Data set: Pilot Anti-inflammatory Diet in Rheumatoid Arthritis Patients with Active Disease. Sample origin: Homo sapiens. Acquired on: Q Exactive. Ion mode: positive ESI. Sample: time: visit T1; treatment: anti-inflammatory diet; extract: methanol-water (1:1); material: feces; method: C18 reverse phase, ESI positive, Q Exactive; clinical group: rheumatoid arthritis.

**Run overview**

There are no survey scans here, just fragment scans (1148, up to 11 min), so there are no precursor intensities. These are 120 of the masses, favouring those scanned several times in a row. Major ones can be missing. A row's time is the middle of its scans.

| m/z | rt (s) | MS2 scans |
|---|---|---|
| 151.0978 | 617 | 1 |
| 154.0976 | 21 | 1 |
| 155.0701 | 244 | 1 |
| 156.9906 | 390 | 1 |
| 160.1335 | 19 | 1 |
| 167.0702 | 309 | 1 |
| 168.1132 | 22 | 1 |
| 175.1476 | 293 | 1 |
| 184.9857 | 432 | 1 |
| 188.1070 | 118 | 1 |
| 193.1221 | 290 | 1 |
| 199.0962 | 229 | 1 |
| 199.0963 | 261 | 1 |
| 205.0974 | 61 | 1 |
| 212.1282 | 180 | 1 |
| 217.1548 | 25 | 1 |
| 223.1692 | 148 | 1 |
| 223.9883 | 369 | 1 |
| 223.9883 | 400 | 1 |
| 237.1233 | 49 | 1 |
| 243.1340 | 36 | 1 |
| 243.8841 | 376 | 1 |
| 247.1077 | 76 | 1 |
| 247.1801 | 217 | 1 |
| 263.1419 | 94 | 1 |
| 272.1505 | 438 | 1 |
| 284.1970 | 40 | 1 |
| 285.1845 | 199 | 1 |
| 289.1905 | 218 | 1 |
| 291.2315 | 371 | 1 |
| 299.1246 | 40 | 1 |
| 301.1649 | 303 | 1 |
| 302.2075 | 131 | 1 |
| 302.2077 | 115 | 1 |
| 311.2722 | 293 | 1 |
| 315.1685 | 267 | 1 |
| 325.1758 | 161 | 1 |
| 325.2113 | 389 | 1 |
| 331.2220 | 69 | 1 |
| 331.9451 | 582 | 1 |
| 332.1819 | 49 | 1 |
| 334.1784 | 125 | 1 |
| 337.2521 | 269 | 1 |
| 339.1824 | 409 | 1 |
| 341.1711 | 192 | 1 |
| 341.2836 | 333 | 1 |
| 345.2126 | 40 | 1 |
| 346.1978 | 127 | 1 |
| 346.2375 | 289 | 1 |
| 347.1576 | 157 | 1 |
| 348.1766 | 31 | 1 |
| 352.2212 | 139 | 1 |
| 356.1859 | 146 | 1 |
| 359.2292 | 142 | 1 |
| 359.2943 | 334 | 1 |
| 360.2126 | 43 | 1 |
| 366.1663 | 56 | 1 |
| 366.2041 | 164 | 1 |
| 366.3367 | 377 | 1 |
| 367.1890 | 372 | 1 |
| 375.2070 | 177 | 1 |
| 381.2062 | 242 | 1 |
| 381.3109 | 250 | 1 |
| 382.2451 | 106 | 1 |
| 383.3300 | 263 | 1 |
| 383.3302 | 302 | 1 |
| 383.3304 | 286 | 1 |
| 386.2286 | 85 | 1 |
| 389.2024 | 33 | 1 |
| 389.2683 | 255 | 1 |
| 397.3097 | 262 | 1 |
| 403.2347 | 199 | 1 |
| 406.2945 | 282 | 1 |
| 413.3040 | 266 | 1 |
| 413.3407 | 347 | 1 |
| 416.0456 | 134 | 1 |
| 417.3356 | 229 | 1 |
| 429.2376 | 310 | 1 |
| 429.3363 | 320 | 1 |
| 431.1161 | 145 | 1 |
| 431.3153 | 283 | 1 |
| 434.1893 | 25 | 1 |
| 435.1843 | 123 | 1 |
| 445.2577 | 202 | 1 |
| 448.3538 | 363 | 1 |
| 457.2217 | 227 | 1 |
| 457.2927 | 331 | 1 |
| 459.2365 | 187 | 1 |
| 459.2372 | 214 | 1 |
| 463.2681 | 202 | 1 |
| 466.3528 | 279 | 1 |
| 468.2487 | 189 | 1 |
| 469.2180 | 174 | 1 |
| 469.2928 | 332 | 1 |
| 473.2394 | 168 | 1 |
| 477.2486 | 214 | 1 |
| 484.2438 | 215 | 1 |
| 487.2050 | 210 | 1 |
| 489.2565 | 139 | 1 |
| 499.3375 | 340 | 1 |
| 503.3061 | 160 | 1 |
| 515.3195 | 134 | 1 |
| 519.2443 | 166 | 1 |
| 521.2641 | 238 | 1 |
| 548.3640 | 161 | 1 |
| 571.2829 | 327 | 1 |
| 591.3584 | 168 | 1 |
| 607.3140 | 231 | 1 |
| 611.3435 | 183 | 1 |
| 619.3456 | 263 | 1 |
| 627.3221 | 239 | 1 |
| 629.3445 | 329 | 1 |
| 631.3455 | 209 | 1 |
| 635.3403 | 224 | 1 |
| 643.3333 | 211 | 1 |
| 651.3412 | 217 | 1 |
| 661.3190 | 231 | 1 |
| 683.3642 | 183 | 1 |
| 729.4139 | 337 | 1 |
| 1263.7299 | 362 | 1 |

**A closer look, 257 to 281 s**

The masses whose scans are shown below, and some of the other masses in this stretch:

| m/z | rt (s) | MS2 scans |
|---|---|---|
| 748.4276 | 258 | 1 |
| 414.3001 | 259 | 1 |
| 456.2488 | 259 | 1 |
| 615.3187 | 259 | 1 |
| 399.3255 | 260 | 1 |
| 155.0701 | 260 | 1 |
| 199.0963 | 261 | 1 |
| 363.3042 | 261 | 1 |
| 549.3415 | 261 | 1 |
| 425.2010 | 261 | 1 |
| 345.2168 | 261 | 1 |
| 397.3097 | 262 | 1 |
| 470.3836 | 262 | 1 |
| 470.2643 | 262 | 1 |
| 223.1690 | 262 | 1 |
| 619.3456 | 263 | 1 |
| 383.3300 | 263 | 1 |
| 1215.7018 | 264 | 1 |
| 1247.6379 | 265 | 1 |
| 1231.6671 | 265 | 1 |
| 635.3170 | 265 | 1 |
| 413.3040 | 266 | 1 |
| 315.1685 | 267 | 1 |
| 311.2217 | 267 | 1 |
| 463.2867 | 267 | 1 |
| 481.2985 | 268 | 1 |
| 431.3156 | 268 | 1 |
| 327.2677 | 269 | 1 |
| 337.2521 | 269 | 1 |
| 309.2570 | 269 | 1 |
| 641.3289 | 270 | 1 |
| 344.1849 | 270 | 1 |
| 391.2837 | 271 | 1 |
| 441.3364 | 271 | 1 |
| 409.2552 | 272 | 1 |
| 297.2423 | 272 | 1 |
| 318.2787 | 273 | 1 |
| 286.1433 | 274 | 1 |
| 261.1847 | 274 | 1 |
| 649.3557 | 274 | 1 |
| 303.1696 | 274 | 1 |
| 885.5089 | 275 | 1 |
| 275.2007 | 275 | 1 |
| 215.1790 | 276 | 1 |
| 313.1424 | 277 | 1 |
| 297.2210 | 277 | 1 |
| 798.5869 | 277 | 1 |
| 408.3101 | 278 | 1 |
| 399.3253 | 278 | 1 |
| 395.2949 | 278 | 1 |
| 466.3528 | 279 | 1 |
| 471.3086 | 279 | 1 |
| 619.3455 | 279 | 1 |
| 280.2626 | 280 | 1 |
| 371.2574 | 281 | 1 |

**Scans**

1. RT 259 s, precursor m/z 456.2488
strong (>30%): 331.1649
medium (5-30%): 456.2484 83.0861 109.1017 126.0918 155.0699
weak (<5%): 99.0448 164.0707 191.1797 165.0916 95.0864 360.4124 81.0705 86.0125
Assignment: Best ion formula, uncertain: C25H34N3O5+.
Peak formulas, by exact mass:
- 83.0861 = C6H11+
- 99.0448 = C5H7O2+
- 109.1017 = C8H13+
- 126.0918 = C7H12NO+
- 155.0699 = C8H11O3+
- 164.0707 = C9H10NO2+
- 165.0916 = C10H13O2+
- 191.1797 = C14H23+
- 331.1649 = C18H23N2O4+
- 456.2484 = C25H34N3O5+ precursor

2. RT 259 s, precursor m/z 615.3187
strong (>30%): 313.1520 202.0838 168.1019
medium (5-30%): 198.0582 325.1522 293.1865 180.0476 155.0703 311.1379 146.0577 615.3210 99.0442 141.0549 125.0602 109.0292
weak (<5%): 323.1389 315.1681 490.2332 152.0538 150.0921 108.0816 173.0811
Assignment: [M+Na]+ of C33H44N4O6; best candidate, uncertain: Urobilinogen, CCC1=C(C)C(Cc2[nH]c(Cc3[nH]c(CC4NC(=O)C(C)=C4CC)c(C)c3CCC(=O)O)c(CCC(=O)O)c2C)NC1=O.
Ranked candidates for C33H44N4O6 [M+Na]+:
- Urobilinogen, CCC1=C(C)C(Cc2[nH]c(Cc3[nH]c(CC4NC(=O)C(C)=C4CC)c(C)c3CCC(=O)O)c(CCC(=O)O)c2C)NC1=O, p=51%
- CCC1=C(C)C(Cc2[nH]c(Cc3[nH]c(CC4NC(=O)C(CC)=C4C)c(C)c3CCC(=O)O)c(CCC(=O)O)c2C)NC1=O, p=7%
- none of these, p=42%
Peak formulas, by exact mass:
- 99.0442 = C5H7O2+
- 109.0292 = C6H5O2+
- 125.0602 = C7H9O2+
- 141.0549 = C7H9O3+
- 146.0577 = C7H9NNaO+
- 155.0703 = C8H11O3+
- 168.1019 = C9H14NO2+
- 202.0838 = C10H13NNaO2+
- 293.1865 = C16H25N2O3+
- 311.1379 = C16H20N2NaO3+
- 323.1389 = C19H19N2O3+
- 615.3210 = C33H44N4NaO6+ precursor

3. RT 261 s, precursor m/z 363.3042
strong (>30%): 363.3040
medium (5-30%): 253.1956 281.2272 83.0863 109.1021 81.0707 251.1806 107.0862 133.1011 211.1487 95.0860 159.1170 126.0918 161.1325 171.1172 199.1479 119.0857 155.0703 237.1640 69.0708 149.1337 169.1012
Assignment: Low-mass fragments fit 171.1172 C13H15+, 169.1012 C13H13+, 161.1325 C12H17+, 159.1170 C12H15+, 133.1011 C10H13+, 126.0918 C7H12NO+, 119.0857 C9H11+, 109.1021 C8H13+, 107.0862 C8H11+, 95.0860 C7H11+, 83.0863 C6H11+, 81.0707 C6H9+. No formula scored well. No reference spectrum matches.

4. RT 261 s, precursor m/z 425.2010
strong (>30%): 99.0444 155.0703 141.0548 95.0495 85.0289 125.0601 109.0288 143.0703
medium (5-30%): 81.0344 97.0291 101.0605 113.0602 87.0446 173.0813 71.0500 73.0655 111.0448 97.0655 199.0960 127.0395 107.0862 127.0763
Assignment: Best ion formula, uncertain: C18H33O11+.
Peak formulas, by exact mass:
- 71.0500 = C4H7O+
- 73.0655 = C4H9O+
- 81.0344 = C5H5O+
- 85.0289 = C4H5O2+
- 87.0446 = C4H7O2+
- 95.0495 = C6H7O+
- 97.0291 = C5H5O2+
- 97.0655 = C6H9O+
- 99.0444 = C5H7O2+
- 101.0605 = C5H9O2+
- 107.0862 = C8H11+
- 109.0288 = C6H5O2+
- 111.0448 = C6H7O2+
- 113.0602 = C6H9O2+
- 125.0601 = C7H9O2+
- 127.0395 = C6H7O3+
- 127.0763 = C7H11O2+
- 141.0548 = C7H9O3+
- 143.0703 = C7H11O3+
- 155.0703 = C8H11O3+
- 173.0813 = C8H13O4+
- 199.0960 = C10H15O4+

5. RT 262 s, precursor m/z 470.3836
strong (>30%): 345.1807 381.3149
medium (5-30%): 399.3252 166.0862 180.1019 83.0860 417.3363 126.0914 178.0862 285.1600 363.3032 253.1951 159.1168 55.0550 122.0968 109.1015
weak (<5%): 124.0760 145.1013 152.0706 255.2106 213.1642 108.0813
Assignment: Best ion formula, uncertain: C27H52NO5+. A better scan would help confirm this.
Peak formulas, by exact mass:
- 55.0550 = C4H7+
- 83.0860 = C6H11+
- 109.1015 = C8H13+
- 145.1013 = C11H13+
- 152.0706 = C8H10NO2+
- 159.1168 = C12H15+
- 166.0862 = C9H12NO2+
- 178.0862 = C10H12NO2+
- 180.1019 = C10H14NO2+
- 213.1642 = C16H21+
- 253.1951 = C19H25+
- 255.2106 = C19H27+
- 381.3149 = C27H41O+
- 399.3252 = C27H43O2+
- 417.3363 = C27H45O3+ loss of 2 H2O + NH3

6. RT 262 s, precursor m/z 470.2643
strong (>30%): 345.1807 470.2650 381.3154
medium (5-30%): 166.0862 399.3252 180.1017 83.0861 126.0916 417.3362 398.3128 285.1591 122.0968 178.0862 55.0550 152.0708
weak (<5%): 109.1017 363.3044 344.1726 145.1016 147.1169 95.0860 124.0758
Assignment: Low-mass fragments fit 152.0708 C8H10NO2+, 126.0916 C7H12NO+, 122.0968 C8H12N+, 83.0861 C6H11+. No formula scored well. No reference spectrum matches.

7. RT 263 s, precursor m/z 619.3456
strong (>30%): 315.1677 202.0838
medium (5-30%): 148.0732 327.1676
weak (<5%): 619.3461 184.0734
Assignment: Likely Stercobilinogen, CCC1C(=O)NC(Cc2[nH]c(Cc3[nH]c(CC4NC(=O)C(C)C4CC)c(C)c3CCC(=O)O)c(CCC(=O)O)c2C)C1C (C33H48N4O6, [M+Na]+).
Ranked candidates for C33H48N4O6 [M+Na]+:
- Stercobilinogen, CCC1C(=O)NC(Cc2[nH]c(Cc3[nH]c(CC4NC(=O)C(C)C4CC)c(C)c3CCC(=O)O)c(CCC(=O)O)c2C)C1C, p=77%
- none of these, p=23%
Peak formulas, by exact mass:
- 148.0732 = C7H11NNaO+
- 202.0838 = C10H13NNaO2+
- 619.3461 = C33H48N4NaO6+ precursor

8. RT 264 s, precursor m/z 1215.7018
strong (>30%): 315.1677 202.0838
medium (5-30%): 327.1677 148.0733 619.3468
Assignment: Comes out with scan 7, and together they fit one molecule, C33H48N4O6, as [M+Na]+ there and [2M+Na]+ here. The ion is then C66H96N8NaO12+.
Peak formulas, by exact mass:
- 148.0733 = C7H11NNaO+

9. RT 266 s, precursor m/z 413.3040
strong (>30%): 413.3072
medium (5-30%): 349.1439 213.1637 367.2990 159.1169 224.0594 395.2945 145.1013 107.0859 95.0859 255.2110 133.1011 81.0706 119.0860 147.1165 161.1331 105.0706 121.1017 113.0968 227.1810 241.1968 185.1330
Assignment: The ion is C27H41O3+. Likely class: Steroids and steroid derivatives.
Peak formulas, by exact mass:
- 81.0706 = C6H9+
- 95.0859 = C7H11+
- 105.0706 = C8H9+
- 107.0859 = C8H11+
- 113.0968 = C7H13O+
- 119.0860 = C9H11+
- 121.1017 = C9H13+
- 133.1011 = C10H13+
- 145.1013 = C11H13+
- 147.1165 = C11H15+
- 159.1169 = C12H15+
- 161.1331 = C12H17+
- 185.1330 = C14H17+
- 213.1637 = C16H21+
- 255.2110 = C19H27+
- 367.2990 = C26H39O+ loss of CH2O2
- 395.2945 = C27H39O2+ loss of H2O
- 413.3072 = C27H41O3+ precursor

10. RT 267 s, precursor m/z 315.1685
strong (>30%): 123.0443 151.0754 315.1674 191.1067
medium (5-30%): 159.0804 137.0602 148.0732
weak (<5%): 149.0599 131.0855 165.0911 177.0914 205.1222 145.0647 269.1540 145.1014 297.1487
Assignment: Low-mass fragments fit 137.0602 C8H9O2+, 123.0443 C7H7O2+. No formula scored well. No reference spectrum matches.

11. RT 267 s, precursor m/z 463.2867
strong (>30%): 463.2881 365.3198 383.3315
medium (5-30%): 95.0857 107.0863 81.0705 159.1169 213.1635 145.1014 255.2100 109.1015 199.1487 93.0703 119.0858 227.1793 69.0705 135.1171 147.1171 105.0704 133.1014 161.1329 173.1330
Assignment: C27H43O4S+; most likely C27H46O6S as [M+H-2H2O]+. No structure assigned. Likely class: Steroids and steroid derivatives.
Peak formulas, by exact mass:
- 69.0705 = C5H9+
- 81.0705 = C6H9+
- 93.0703 = C7H9+
- 95.0857 = C7H11+
- 105.0704 = C8H9+
- 107.0863 = C8H11+
- 109.1015 = C8H13+
- 119.0858 = C9H11+
- 133.1014 = C10H13+
- 135.1171 = C10H15+
- 145.1014 = C11H13+
- 147.1171 = C11H15+
- 159.1169 = C12H15+
- 161.1329 = C12H17+
- 173.1330 = C13H17+
- 199.1487 = C15H19+
- 213.1635 = C16H21+
- 227.1793 = C17H23+
- 365.3198 = C27H41+ loss of H2O4S
- 383.3315 = C27H43O+ loss of SO3
- 463.2881 = C27H43O4S+ precursor

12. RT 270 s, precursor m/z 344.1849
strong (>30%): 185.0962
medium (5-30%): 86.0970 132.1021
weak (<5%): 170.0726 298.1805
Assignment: The ion is C20H26NO4+. Likely class: Carboxylic acids and derivatives.
Peak formulas, by exact mass:
- 86.0970 = C5H12N+
- 132.1021 = C6H14NO2+
- 185.0962 = C13H13O+

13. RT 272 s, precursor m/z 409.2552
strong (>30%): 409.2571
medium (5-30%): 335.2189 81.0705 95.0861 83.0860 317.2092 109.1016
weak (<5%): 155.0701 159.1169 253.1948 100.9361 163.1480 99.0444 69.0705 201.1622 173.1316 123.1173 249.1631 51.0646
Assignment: Low-mass fragments fit 163.1480 C12H19+, 159.1169 C12H15+, 123.1173 C9H15+, 109.1016 C8H13+, 99.0444 C5H7O2+, 95.0861 C7H11+, 83.0860 C6H11+, 81.0705 C6H9+, 69.0705 C5H9+. Ranked ion formulas (unconfirmed): C21H38NaO6+, score 0.10. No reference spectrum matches.

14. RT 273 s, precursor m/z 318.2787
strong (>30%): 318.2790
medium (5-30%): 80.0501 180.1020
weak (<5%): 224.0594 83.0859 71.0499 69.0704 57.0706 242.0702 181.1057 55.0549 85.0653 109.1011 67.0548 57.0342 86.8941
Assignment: Best ion formula, uncertain: C21H36NO+.
Peak formulas, by exact mass:
- 57.0706 = C4H9+
- 69.0704 = C5H9+
- 71.0499 = C4H7O+
- 80.0501 = C5H6N+
- 83.0859 = C6H11+
- 318.2790 = C21H36NO+ precursor

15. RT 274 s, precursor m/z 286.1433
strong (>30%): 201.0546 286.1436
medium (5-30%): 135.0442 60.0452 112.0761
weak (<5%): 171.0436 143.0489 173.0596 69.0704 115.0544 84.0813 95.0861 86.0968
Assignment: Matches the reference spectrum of Piperine. Formula C17H19NO3, ion [M+H]+, structure O=C(C=CC=Cc1ccc2c(c1)OCO2)N1CCCCC1. Regioisomers cannot be ruled out by MS2.
Peak formulas, by exact mass:
- 84.0813 = C5H10N+ tetrahydropyridinium (piperidine type)
- 86.0968 = C5H12N+
- 112.0761 = C6H10NO+
- 115.0544 = C9H7+
- 135.0442 = C8H7O2+
- 143.0489 = C10H7O+
- 171.0436 = C11H7O2+
- 173.0596 = C11H9O2+
- 201.0546 = C12H9O3+ loss of C5H11N
- 286.1436 = C17H20NO3+ precursor

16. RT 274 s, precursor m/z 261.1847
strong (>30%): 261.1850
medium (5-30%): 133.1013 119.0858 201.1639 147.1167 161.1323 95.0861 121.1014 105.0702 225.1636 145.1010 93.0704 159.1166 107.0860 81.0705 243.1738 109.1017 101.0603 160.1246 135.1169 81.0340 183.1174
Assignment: The ion is C17H25O2+.
Peak formulas, by exact mass:
- 81.0340 = C5H5O+
- 81.0705 = C6H9+
- 93.0704 = C7H9+
- 95.0861 = C7H11+
- 101.0603 = C5H9O2+
- 105.0702 = C8H9+
- 107.0860 = C8H11+
- 109.1017 = C8H13+
- 119.0858 = C9H11+
- 121.1014 = C9H13+
- 133.1013 = C10H13+
- 135.1169 = C10H15+
- 145.1010 = C11H13+
- 147.1167 = C11H15+
- 159.1166 = C12H15+
- 160.1246 = C12H16+•
- 161.1323 = C12H17+
- 183.1174 = C14H15+
- 201.1639 = C15H21+ loss of C2H4O2
- 225.1636 = C17H21+ loss of 2 H2O
- 243.1738 = C17H23O+ loss of H2O
- 261.1850 = C17H25O2+ precursor

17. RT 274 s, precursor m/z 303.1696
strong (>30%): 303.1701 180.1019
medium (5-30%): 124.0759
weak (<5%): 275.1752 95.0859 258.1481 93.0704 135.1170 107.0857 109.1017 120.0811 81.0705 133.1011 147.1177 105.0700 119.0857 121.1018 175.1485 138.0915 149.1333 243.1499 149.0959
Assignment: Best ion formula, uncertain: C17H23N2O3+.
Peak formulas, by exact mass:
- 81.0705 = C6H9+
- 93.0704 = C7H9+
- 95.0859 = C7H11+
- 107.0857 = C8H11+
- 109.1017 = C8H13+
- 120.0811 = C8H10N+
- 124.0759 = C7H10NO+
- 133.1011 = C10H13+
- 135.1170 = C10H15+
- 147.1177 = C11H15+
- 180.1019 = C10H14NO2+
- 275.1752 = C16H23N2O2+ loss of CO
- 303.1701 = C17H23N2O3+ precursor

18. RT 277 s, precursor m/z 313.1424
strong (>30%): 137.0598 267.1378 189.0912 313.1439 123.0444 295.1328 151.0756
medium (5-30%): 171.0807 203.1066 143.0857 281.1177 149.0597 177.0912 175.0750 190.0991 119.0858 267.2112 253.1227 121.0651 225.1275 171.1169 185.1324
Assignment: The ion is C19H21O4+.
Peak formulas, by exact mass:
- 119.0858 = C9H11+
- 121.0651 = C8H9O+
- 123.0444 = C7H7O2+
- 137.0598 = C8H9O2+
- 143.0857 = C11H11+
- 149.0597 = C9H9O2+
- 151.0756 = C9H11O2+
- 171.0807 = C12H11O+
- 171.1169 = C13H15+
- 175.0750 = C11H11O2+
- 177.0912 = C11H13O2+
- 185.1324 = C14H17+
- 189.0912 = C12H13O2+
- 190.0991 = C12H14O2+•
- 203.1066 = C13H15O2+
- 225.1275 = C16H17O+ loss of C3H4O3
- 253.1227 = C17H17O2+ loss of C2H4O2
- 267.1378 = C18H19O2+ loss of CH2O2
- 281.1177 = C18H17O3+ loss of CH4O
- 295.1328 = C19H19O3+ loss of H2O
- 313.1439 = C19H21O4+ precursor

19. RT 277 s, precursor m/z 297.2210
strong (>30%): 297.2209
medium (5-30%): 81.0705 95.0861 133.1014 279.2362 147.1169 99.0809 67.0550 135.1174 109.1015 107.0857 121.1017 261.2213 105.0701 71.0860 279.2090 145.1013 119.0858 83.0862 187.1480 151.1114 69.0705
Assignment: Best ion formula, uncertain: C21H29O+.
Peak formulas, by exact mass:
- 67.0550 = C5H7+
- 69.0705 = C5H9+
- 71.0860 = C5H11+
- 81.0705 = C6H9+
- 83.0862 = C6H11+
- 95.0861 = C7H11+
- 99.0809 = C6H11O+
- 105.0701 = C8H9+
- 107.0857 = C8H11+
- 109.1015 = C8H13+
- 119.0858 = C9H11+
- 121.1017 = C9H13+
- 133.1014 = C10H13+
- 135.1174 = C10H15+
- 145.1013 = C11H13+
- 147.1169 = C11H15+
- 151.1114 = C10H15O+
- 187.1480 = C14H19+
- 297.2209 = C21H29O+ precursor

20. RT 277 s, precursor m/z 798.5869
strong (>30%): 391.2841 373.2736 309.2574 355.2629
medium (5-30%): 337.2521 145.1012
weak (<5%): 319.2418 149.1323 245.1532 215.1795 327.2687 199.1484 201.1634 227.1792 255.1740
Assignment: Likely 12-Ketolithocholic acid, CC(CCC(=O)O)C1CCC2C3CCC4CC(O)CCC4(C)C3CC(=O)C12C or a close isomer (C24H38O4, [2M+NH4]+). Likely class: Steroids and steroid derivatives. Another ion of the same compound would help confirm this.
Peak formulas, by exact mass:
- 145.1012 = C11H13+
- 149.1323 = C11H17+
- 309.2574 = C23H33+
- 319.2418 = C24H31+
- 337.2521 = C24H33O+
- 355.2629 = C24H35O2+
- 373.2736 = C24H37O3+
- 391.2841 = C24H39O4+

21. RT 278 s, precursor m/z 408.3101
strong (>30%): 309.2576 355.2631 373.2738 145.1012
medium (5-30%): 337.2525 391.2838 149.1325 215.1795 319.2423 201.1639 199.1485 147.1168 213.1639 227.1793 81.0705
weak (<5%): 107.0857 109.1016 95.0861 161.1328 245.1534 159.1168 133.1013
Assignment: Comes out with scan 20, and the two masses fit one molecule, C24H38O4, as [2M+NH4]+ there and [M+NH4]+ here. C24H38O4, [M+NH4]+: 12-Ketolithocholic acid or an isomer (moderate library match). C(CC(=O)O)C(C)C1CCC2C3CCC4CC(O)CCC4(C)C3CC(=O)C12C. Class: Lipids and lipid-like molecules / Steroids and steroid derivatives.
Peak formulas, by exact mass:
- 81.0705 = C6H9+
- 95.0861 = C7H11+
- 107.0857 = C8H11+
- 109.1016 = C8H13+
- 133.1013 = C10H13+
- 145.1012 = C11H13+
- 147.1168 = C11H15+
- 149.1325 = C11H17+
- 159.1168 = C12H15+
- 161.1328 = C12H17+
- 199.1485 = C15H19+
- 201.1639 = C15H21+
- 213.1639 = C16H21+
- 215.1795 = C16H23+
- 309.2576 = C23H33+
- 337.2525 = C24H33O+
- 355.2631 = C24H35O2+ loss of 2 H2O + NH3
- 373.2738 = C24H37O3+ loss of H2O + NH3
- 391.2838 = C24H39O4+ loss of NH3

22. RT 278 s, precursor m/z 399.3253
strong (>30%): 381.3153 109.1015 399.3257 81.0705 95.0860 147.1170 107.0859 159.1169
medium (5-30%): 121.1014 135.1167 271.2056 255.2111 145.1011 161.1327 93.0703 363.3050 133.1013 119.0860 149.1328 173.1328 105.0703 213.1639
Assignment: The ion is C27H43O2+. Likely class: Steroids and steroid derivatives.
Peak formulas, by exact mass:
- 81.0705 = C6H9+
- 93.0703 = C7H9+
- 95.0860 = C7H11+
- 105.0703 = C8H9+
- 107.0859 = C8H11+
- 109.1015 = C8H13+
- 119.0860 = C9H11+
- 121.1014 = C9H13+
- 133.1013 = C10H13+
- 135.1167 = C10H15+
- 145.1011 = C11H13+
- 147.1170 = C11H15+
- 149.1328 = C11H17+
- 159.1169 = C12H15+
- 161.1327 = C12H17+
- 173.1328 = C13H17+
- 213.1639 = C16H21+
- 255.2111 = C19H27+
- 271.2056 = C19H27O+
- 363.3050 = C27H39+ loss of 2 H2O
- 381.3153 = C27H41O+ loss of H2O
- 399.3257 = C27H43O2+ precursor

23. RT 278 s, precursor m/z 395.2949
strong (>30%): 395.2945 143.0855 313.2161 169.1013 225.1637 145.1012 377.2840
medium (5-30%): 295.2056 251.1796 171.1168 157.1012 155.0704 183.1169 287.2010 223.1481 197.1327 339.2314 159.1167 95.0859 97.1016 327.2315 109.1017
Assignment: The ion is C27H39O2+. Likely class: Steroids and steroid derivatives.
Peak formulas, by exact mass:
- 95.0859 = C7H11+
- 97.1016 = C7H13+
- 109.1017 = C8H13+
- 143.0855 = C11H11+
- 145.1012 = C11H13+
- 157.1012 = C12H13+
- 159.1167 = C12H15+
- 169.1013 = C13H13+
- 171.1168 = C13H15+
- 183.1169 = C14H15+
- 197.1327 = C15H17+
- 223.1481 = C17H19+
- 225.1637 = C17H21+
- 251.1796 = C19H23+
- 287.2010 = C19H27O2+
- 295.2056 = C21H27O+
- 313.2161 = C21H29O2+ loss of C6H10
- 327.2315 = C22H31O2+ loss of C5H8
- 339.2314 = C23H31O2+ loss of C4H8
- 377.2840 = C27H37O+ loss of H2O
- 395.2945 = C27H39O2+ precursor

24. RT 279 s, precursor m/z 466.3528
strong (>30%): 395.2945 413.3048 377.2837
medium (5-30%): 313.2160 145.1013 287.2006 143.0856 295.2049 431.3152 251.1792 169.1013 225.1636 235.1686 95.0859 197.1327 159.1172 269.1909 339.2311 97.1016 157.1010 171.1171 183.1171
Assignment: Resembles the [M+NH4]+ spectrum of trihydroxycholestanoic acid (CC(CCCC(C)C1CCC2C3C(O)CC4CC(O)CCC4(C)C3CC(O)C12C)C(=O)O, m/z 468.3684); the precursor differs by -H2. Likely C27H44O5, observed as [M+NH4]+. Treat the relationship as a lead only.
Peak formulas, by exact mass:
- 95.0859 = C7H11+
- 97.1016 = C7H13+
- 143.0856 = C11H11+
- 145.1013 = C11H13+
- 157.1010 = C12H13+
- 159.1172 = C12H15+
- 169.1013 = C13H13+
- 171.1171 = C13H15+
- 183.1171 = C14H15+
- 197.1327 = C15H17+
- 225.1636 = C17H21+
- 251.1792 = C19H23+
- 377.2837 = C27H37O+
- 395.2945 = C27H39O2+
- 413.3048 = C27H41O3+ loss of 2 H2O + NH3
- 431.3152 = C27H43O4+ loss of H2O + NH3

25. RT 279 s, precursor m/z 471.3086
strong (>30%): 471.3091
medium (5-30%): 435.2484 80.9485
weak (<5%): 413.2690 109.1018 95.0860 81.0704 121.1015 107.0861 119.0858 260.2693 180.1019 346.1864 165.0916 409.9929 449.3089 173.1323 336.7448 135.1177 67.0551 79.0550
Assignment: Elutes with scan 24, and together they fit one molecule, C27H44O5, as [M+NH4]+ there and [M+Na]+ here. The ion is then C27H44NaO5+.

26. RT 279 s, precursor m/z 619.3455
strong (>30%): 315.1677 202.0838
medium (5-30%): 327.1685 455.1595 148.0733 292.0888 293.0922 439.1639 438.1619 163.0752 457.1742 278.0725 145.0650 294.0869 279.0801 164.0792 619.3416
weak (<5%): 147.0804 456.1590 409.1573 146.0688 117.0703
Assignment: Likely Stercobilinogen, CCC1C(=O)NC(Cc2[nH]c(Cc3[nH]c(CC4NC(=O)C(C)C4CC)c(C)c3CCC(=O)O)c(CCC(=O)O)c2C)C1C (C33H48N4O6, [M+Na]+). A better scan would help confirm this.
Ranked candidates for C33H48N4O6 [M+Na]+:
- Stercobilinogen, CCC1C(=O)NC(Cc2[nH]c(Cc3[nH]c(CC4NC(=O)C(C)C4CC)c(C)c3CCC(=O)O)c(CCC(=O)O)c2C)C1C, p=71%
- none of these, p=29%
Peak formulas, by exact mass:
- 145.0650 = C10H9O+
- 147.0804 = C10H11O+
- 148.0733 = C7H11NNaO+
- 163.0752 = C10H11O2+
- 164.0792 = C6H11N3NaO+
- 202.0838 = C10H13NNaO2+
- 279.0801 = C21H11O+
- 292.0888 = C22H12O+•
- 293.0922 = C17H13N2O3+
- 327.1685 = C17H24N2NaO3+
- 619.3416 = C33H48N4NaO6+ precursor

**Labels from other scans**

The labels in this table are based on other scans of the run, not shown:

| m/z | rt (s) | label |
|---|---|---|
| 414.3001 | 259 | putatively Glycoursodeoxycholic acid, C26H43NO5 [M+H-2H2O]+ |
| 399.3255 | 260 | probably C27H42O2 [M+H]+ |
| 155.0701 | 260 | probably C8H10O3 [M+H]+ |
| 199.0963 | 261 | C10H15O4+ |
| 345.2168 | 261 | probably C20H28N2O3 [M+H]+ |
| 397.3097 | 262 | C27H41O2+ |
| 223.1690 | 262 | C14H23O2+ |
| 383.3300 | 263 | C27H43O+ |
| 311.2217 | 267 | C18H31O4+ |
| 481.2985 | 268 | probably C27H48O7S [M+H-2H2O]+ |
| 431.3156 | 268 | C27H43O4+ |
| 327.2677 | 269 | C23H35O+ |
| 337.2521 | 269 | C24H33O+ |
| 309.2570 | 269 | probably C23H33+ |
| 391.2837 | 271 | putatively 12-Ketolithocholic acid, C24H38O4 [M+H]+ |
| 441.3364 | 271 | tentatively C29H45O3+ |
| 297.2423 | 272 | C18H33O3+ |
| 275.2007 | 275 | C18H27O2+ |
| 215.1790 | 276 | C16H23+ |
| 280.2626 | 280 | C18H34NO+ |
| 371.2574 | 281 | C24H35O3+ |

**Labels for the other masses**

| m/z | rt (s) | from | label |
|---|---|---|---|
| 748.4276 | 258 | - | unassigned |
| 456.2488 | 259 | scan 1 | tentatively C25H34N3O5+ |
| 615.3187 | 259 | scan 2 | tentatively Urobilinogen, C33H44N4O6 [M+Na]+ |
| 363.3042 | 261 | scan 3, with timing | probably [M+H-2H2O]+ of the molecule that gives 399.3255 (C27H42O2) |
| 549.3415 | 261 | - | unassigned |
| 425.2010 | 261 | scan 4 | tentatively C18H33O11+ |
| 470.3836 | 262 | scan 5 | tentatively C27H52NO5+ |
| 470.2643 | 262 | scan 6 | unassigned |
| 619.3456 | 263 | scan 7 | likely Stercobilinogen, C33H48N4O6 [M+Na]+ |
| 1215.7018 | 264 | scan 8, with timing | probably [2M+Na]+ of the molecule that gives 619.3456 (likely Stercobilinogen) |
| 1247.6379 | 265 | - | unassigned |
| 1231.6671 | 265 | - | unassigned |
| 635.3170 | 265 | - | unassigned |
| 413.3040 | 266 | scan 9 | C27H41O3+ |
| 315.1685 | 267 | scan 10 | unassigned |
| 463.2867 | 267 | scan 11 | probably C27H46O6S [M+H-2H2O]+ |
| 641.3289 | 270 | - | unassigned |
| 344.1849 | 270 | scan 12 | C20H26NO4+ |
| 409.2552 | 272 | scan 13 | unassigned |
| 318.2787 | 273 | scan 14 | tentatively C21H36NO+ |
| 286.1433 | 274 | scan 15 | putatively Piperine, C17H19NO3 [M+H]+ |
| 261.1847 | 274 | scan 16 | C17H25O2+ |
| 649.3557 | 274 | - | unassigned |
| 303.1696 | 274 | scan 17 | tentatively C17H23N2O3+ |
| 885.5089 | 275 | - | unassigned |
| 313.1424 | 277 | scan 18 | C19H21O4+ |
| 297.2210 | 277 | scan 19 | tentatively C21H29O+ |
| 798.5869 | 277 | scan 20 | likely 12-Ketolithocholic acid or an isomer, C24H38O4 [2M+NH4]+ |
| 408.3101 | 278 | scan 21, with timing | probably [M+NH4]+ of the molecule that gives 798.5869 (likely 12-Ketolithocholic acid or an isomer) |
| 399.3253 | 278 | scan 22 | C27H43O2+ |
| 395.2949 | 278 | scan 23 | C27H39O2+ |
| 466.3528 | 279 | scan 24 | probably C27H44O5 [M+NH4]+ |
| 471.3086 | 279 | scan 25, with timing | probably [M+Na]+ of the molecule that gives 466.3528 (C27H44O5) |
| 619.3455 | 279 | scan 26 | likely Stercobilinogen, C33H48N4O6 [M+Na]+ |

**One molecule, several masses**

- At 260 s, 2 masses probably come from one molecule, C27H42O2: 399.3255 [M+H]+ and 363.3042 [M+H-2H2O]+.
- At 263 s, 2 masses probably come from one molecule, likely Stercobilinogen (C33H48N4O6): 619.3456 [M+Na]+ and 1215.7018 [2M+Na]+.
- At 277 s, 2 masses probably come from one molecule, likely 12-Ketolithocholic acid or an isomer (C24H38O4): 798.5869 [2M+NH4]+ and 408.3101 [M+NH4]+.
- At 279 s, 2 masses probably come from one molecule, C27H44O5: 466.3528 [M+NH4]+ and 471.3086 [M+Na]+.